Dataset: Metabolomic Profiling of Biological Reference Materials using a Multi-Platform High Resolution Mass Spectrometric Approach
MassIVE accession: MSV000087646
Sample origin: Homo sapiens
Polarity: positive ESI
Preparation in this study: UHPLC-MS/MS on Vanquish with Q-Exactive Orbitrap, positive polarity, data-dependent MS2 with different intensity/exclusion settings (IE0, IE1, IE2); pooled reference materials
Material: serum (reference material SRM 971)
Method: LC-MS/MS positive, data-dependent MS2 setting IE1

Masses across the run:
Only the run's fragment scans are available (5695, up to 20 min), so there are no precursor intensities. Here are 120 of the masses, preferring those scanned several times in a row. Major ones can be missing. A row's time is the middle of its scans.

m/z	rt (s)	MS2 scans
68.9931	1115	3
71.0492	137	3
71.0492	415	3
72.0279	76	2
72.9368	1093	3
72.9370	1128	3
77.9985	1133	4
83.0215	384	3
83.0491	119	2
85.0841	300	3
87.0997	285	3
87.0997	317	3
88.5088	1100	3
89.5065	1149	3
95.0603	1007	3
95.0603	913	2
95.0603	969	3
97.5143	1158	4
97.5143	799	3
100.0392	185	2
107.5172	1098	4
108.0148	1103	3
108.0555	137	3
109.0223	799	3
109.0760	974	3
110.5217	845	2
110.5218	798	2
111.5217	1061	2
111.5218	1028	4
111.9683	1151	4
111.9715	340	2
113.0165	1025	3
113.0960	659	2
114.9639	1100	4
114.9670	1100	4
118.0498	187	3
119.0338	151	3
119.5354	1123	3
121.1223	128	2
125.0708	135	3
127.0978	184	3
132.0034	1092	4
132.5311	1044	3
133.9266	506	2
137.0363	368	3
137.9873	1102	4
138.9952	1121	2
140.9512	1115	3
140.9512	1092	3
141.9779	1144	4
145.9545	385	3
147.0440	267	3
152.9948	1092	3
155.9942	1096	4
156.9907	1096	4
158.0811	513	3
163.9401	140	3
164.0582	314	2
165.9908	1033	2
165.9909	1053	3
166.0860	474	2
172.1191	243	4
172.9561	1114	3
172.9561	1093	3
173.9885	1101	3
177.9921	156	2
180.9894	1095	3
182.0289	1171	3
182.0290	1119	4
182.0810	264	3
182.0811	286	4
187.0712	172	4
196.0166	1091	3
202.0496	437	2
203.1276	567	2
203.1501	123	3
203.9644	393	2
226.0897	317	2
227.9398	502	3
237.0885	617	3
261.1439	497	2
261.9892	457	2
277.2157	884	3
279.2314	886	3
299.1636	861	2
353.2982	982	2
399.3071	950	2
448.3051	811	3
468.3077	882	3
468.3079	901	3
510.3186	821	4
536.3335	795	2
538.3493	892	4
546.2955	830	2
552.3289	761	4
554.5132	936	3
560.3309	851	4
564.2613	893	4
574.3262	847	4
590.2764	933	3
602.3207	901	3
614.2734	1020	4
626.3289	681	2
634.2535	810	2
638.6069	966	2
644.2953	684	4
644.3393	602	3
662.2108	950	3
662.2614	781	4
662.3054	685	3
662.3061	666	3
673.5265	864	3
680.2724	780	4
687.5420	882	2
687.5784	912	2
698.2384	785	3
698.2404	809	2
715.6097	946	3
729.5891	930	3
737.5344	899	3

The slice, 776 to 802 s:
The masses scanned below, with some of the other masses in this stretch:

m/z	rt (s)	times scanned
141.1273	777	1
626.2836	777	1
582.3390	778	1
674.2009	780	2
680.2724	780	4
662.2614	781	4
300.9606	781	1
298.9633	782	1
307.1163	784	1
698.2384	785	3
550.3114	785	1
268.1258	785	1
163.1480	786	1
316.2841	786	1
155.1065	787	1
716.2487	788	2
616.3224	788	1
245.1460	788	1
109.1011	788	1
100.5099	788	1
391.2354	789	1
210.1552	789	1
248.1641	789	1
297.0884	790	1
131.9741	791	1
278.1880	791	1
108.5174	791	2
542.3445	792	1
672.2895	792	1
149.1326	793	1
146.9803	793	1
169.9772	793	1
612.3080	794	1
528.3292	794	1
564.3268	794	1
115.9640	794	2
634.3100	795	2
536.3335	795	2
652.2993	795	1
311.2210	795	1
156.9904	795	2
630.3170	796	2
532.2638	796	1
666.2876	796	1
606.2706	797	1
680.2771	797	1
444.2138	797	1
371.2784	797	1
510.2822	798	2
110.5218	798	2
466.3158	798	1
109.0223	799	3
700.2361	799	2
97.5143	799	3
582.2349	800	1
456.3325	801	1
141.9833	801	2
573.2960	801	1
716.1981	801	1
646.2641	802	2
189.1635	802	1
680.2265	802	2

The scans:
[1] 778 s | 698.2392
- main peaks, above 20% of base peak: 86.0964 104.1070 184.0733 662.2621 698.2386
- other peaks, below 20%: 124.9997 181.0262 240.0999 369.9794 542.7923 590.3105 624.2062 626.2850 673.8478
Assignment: Mass differences fit HCl to 662.2621. Small ions: 104.1070 C5H14NO+, 86.0964 C5H12N+. Often a marker: 104.1070 (choline); isomers are possible.

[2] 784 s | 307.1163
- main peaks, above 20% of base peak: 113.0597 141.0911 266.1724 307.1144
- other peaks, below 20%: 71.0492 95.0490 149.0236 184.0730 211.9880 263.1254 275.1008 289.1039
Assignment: Tentative composition C14H20NaO6+.
Assigned peaks:
- 71.0492: C4H7O+
- 95.0490: C6H7O+
- 113.0597: C6H9O2+
- 141.0911: C8H13O2+
- 149.0236: C8H5O3+
- 263.1254: C13H20NaO4+
- 289.1039: C14H18NaO5+
- 307.1144: C14H20NaO6+ (precursor)

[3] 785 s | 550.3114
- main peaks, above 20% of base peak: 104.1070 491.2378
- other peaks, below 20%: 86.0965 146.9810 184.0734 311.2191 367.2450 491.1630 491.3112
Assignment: A weak lead: LPC 16:0;O2, C24H50NO9P, [M+Na]+.
Assigned peaks:
- 86.0965: C5H12N+
- 104.1070: C5H14NO+
- 367.2450: C19H36NaO5+
- 491.2378: C21H41NaO9P+

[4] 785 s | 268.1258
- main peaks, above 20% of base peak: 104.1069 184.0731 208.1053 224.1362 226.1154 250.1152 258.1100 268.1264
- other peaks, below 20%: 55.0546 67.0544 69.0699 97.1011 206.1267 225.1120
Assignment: Formula candidates: C10H19N3NaO4+ 0.09. Mass differences fit H2O to 250.1152, C2H2O to 226.1154, CO2 to 224.1362, C2H4O2 to 208.1053. Small ions: 104.1069 C5H14NO+, 69.0699 C5H9+, 67.0544 C5H7+, 55.0546 C4H7+. Often a marker: 104.1069 (choline); isomers are possible.

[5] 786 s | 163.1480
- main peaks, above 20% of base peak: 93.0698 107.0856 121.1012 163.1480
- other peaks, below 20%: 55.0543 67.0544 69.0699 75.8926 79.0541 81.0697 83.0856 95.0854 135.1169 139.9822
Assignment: The ion is C12H19+.
Assigned peaks:
- 55.0543: C4H7+
- 67.0544: C5H7+
- 69.0699: C5H9+
- 79.0541: C6H7+
- 81.0697: C6H9+
- 83.0856: C6H11+
- 93.0698: C7H9+
- 95.0854: C7H11+
- 107.0856: C8H11+
- 121.1012: C9H13+
- 135.1169: C10H15+
- 163.1480: C12H19+ (precursor)

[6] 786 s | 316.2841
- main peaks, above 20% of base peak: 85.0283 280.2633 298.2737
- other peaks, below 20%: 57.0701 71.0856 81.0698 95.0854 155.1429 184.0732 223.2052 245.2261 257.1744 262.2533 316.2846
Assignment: C18H38NO3+; most likely C18H37NO3 as [M+H]+. No structure assigned.
Assigned peaks:
- 57.0701: C4H9+
- 71.0856: C5H11+
- 81.0698: C6H9+
- 85.0283: C4H5O2+
- 95.0854: C7H11+
- 155.1429: C10H19O+
- 223.2052: C15H27O+
- 245.2261: C18H29+
- 262.2533: C18H32N+
- 280.2633: C18H34NO+
- 298.2737: C18H36NO2+
- 316.2846: C18H38NO3+ (precursor)

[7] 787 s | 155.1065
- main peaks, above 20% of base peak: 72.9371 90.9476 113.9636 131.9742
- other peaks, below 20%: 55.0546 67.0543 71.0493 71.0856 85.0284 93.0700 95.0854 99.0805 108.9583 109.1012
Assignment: C9H15O2+; most likely C9H14O2 as [M+H]+. No structure assigned. Much of the strong signal is not assigned to this ion.

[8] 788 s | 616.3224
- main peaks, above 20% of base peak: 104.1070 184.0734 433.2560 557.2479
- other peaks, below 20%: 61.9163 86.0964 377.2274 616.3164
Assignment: Tentative composition C28H52NNaO10P+. Another ion of the same compound would help confirm this.
Assigned peaks:
- 86.0964: C5H12N+
- 104.1070: C5H14NO+
- 557.2479: C25H43NaO10P+
- 616.3164: C28H52NNaO10P+ (precursor)

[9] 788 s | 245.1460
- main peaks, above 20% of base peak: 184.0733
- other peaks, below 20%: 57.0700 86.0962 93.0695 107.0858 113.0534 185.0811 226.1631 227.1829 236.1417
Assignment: Small ions: 86.0962 C5H12N+, 57.0700 C4H9+.

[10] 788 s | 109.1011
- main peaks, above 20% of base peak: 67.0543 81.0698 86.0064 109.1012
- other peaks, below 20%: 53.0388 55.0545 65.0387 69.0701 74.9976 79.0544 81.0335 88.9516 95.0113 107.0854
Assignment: Tentative composition C8H13+.
Assigned peaks:
- 55.0545: C4H7+
- 67.0543: C5H7+
- 79.0544: C6H7+
- 81.0698: C6H9+
- 109.1012: C8H13+ (precursor)

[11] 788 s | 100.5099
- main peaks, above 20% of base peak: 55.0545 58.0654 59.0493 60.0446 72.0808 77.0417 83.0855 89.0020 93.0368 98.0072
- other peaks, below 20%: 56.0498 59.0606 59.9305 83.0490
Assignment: Not annotated.

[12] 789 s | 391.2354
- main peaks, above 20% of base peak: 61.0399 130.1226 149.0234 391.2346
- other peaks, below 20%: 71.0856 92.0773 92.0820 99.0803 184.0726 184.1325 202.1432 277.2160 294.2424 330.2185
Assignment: Small ions: 130.1226 C7H16NO+, 99.0803 C6H11O+, 71.0856 C5H11+.

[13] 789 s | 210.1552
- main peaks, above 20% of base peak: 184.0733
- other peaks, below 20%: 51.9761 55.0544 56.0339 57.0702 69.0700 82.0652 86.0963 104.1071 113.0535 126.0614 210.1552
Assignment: Unassigned.

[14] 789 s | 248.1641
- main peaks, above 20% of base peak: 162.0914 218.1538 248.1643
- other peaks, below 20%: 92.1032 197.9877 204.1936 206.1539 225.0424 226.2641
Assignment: The ion is C15H22NO2+.
Assigned peaks:
- 162.0914: C10H12NO+
- 206.1539: C13H20NO+
- 218.1538: C14H20NO+
- 248.1643: C15H22NO2+ (precursor)

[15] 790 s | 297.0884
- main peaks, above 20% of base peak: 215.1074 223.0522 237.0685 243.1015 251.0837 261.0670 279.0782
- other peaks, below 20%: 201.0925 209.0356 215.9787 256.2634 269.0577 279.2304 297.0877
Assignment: The ion is C15H18ClO4+.
Assigned peaks:
- 209.0356: C11H10ClO2+
- 215.1074: C14H15O2+
- 223.0522: C12H12ClO2+
- 237.0685: C13H14ClO2+
- 243.1015: C15H15O3+
- 251.0837: C14H16ClO2+
- 261.0670: C15H14ClO2+
- 269.0577: C13H14ClO4+
- 279.0782: C15H16ClO3+
- 297.0877: C15H18ClO4+ (precursor)

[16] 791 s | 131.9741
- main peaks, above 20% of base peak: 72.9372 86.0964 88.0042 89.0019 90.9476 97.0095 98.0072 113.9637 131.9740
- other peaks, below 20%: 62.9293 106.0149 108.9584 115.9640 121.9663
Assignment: Reads as iron adduct ion (FeC2H6NO2+).

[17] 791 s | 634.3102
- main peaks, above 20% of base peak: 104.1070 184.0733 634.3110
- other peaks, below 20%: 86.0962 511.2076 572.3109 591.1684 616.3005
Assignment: Formula candidates: C35H44N3O8+ 0.12. Mass differences fit H2O to 616.3005. Small ions: 104.1070 C5H14NO+. Often a marker: 104.1070 (choline); isomers are possible.

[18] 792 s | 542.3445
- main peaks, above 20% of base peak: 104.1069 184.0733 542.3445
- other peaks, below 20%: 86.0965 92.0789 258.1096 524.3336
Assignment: A weak lead: LPC 17:0;O2, C25H52NO9P, [M+H]+.
Assigned peaks:
- 86.0965: C5H12N+
- 104.1069: C5H14NO+
- 184.0733: C5H15NO4P+
- 524.3336: C25H51NO8P+
- 542.3445: C25H53NO9P+ (precursor)

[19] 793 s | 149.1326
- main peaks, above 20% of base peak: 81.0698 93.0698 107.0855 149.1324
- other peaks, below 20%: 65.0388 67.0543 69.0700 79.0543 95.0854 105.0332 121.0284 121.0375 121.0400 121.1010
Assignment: The ion is C11H17+.
Assigned peaks:
- 65.0388: C5H5+
- 67.0543: C5H7+
- 69.0700: C5H9+
- 79.0543: C6H7+
- 81.0698: C6H9+
- 93.0698: C7H9+
- 95.0854: C7H11+
- 107.0855: C8H11+
- 121.1010: C9H13+
- 149.1324: C11H17+ (precursor)

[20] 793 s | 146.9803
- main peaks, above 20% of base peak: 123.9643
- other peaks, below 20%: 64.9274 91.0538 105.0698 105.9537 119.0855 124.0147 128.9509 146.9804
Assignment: Unknown.

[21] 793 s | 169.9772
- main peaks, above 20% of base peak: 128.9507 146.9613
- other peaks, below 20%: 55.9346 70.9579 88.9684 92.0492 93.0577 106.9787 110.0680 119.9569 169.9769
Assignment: Reads as inorganic or metal-containing ion.

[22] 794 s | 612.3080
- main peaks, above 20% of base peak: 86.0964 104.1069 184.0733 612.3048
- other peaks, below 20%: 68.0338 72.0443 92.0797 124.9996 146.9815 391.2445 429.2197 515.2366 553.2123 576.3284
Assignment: Small ions: 104.1069 C5H14NO+, 86.0964 C5H12N+. Often a marker: 104.1069 (choline); isomers are possible.

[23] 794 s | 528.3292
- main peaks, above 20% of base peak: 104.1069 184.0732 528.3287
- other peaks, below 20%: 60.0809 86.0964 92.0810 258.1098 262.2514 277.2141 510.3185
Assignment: A weak lead: LPC 16:0;O2, C24H50NO9P, [M+H]+.
Assigned peaks:
- 86.0964: C5H12N+
- 104.1069: C5H14NO+
- 184.0732: C5H15NO4P+
- 510.3185: C24H49NO8P+
- 528.3287: C24H51NO9P+ (precursor)

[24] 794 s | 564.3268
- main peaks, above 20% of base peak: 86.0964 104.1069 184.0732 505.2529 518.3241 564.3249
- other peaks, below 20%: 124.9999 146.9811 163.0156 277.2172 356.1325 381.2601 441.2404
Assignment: Elutes with scan 18, and together they fit one molecule, C25H52NO9P, as [M+H]+ there and [M+Na]+ here. That would make the ion C25H52NNaO9P+.
Assigned peaks:
- 86.0964: C5H12N+
- 104.1069: C5H14NO+
- 381.2601: C20H38NaO5+
- 441.2404: C23H38O6P+
- 505.2529: C22H43NaO9P+
- 564.3249: C25H52NNaO9P+ (precursor)

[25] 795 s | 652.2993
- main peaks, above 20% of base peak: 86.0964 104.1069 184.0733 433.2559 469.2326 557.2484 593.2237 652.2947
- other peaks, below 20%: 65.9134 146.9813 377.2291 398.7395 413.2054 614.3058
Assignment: Small ions: 104.1069 C5H14NO+, 86.0964 C5H12N+. Often a marker: 104.1069 (choline); isomers are possible.

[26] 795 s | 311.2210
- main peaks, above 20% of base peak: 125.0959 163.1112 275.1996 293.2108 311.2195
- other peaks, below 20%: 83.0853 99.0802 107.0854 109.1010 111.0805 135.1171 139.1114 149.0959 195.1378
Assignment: The ion is C18H31O4+.
Assigned peaks:
- 83.0853: C6H11+
- 99.0802: C6H11O+
- 107.0854: C8H11+
- 109.1010: C8H13+
- 111.0805: C7H11O+
- 125.0959: C8H13O+
- 135.1171: C10H15+
- 139.1114: C9H15O+
- 149.0959: C10H13O+
- 163.1112: C11H15O+
- 195.1378: C12H19O2+
- 275.1996: C18H27O2+
- 293.2108: C18H29O3+
- 311.2195: C18H31O4+ (precursor)

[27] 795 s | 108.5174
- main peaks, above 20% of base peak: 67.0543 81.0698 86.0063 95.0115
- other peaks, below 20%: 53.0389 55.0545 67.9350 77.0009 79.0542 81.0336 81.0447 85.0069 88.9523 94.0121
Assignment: Unassigned.

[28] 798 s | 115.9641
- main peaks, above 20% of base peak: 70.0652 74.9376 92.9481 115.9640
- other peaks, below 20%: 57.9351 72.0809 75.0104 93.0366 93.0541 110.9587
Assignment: Reads as inorganic or metal-containing ion.

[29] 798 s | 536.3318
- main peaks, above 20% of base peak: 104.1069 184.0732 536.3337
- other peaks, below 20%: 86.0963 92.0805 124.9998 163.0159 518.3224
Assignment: A weak lead: LPC 18:2;O, C26H50NO8P, [M+H]+.
Assigned peaks:
- 86.0963: C5H12N+
- 104.1069: C5H14NO+
- 184.0732: C5H15NO4P+
- 518.3224: C26H49NO7P+
- 536.3337: C26H51NO8P+ (precursor)

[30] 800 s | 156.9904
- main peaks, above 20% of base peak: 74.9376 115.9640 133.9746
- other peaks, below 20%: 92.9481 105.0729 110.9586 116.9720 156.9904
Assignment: Reads as inorganic or metal-containing ion.

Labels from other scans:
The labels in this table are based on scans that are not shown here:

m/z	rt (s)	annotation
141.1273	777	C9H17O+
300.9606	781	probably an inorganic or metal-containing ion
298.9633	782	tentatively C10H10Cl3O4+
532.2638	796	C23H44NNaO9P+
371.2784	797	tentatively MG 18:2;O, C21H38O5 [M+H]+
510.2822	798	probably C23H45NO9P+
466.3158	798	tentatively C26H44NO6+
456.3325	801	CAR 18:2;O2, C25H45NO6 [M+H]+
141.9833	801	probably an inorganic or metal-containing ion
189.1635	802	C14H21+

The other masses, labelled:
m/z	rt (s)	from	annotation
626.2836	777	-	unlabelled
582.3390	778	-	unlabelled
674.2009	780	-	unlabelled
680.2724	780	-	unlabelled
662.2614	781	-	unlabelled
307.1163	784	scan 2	tentatively C14H20NaO6+
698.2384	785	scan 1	unlabelled
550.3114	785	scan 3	tentatively LPC 16:0;O2, C24H50NO9P [M+Na]+
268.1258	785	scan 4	unlabelled
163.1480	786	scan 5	C12H19+
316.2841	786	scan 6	probably C18H37NO3 [M+H]+
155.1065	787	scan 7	probably C9H14O2 [M+H]+ (the spectrum may be mixed)
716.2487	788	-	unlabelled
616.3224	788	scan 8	tentatively C28H52NNaO10P+
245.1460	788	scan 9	unlabelled
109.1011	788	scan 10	tentatively C8H13+
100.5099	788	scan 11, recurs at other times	unlabelled (perhaps background, or a peak's tail)
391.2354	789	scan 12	unlabelled
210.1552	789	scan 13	unlabelled
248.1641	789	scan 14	C15H22NO2+
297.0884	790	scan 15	C15H18ClO4+
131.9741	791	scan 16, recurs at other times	probably an iron adduct ion (perhaps background, or a peak's tail)
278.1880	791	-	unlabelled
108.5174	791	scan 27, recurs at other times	unlabelled (perhaps background, or a peak's tail)
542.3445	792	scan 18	tentatively LPC 17:0;O2, C25H52NO9P [M+H]+
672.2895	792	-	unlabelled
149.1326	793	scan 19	C11H17+
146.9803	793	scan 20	unlabelled
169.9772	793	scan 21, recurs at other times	probably an inorganic or metal-containing ion (perhaps background, or a peak's tail)
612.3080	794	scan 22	unlabelled
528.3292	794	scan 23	tentatively LPC 16:0;O2, C24H50NO9P [M+H]+
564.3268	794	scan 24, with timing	probably [M+Na]+ of the molecule that gives 542.3445 (tentatively LPC 17:0;O2)
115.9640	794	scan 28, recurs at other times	probably an inorganic or metal-containing ion (perhaps background, or a peak's tail)
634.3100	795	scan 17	unlabelled
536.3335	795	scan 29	tentatively LPC 18:2;O, C26H50NO8P [M+H]+
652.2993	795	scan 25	unlabelled
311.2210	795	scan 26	C18H31O4+
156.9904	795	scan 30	probably an inorganic or metal-containing ion
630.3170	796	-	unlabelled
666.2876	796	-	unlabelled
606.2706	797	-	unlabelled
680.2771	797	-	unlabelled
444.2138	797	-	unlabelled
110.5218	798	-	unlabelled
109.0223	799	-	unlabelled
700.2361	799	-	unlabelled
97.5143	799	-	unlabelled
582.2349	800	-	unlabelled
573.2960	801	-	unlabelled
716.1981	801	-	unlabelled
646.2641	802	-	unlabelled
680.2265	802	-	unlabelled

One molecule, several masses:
- At 792 s, 2 masses probably come from one molecule, tentatively LPC 17:0;O2 (C25H52NO9P): 542.3445 [M+H]+ and 564.3268 [M+Na]+.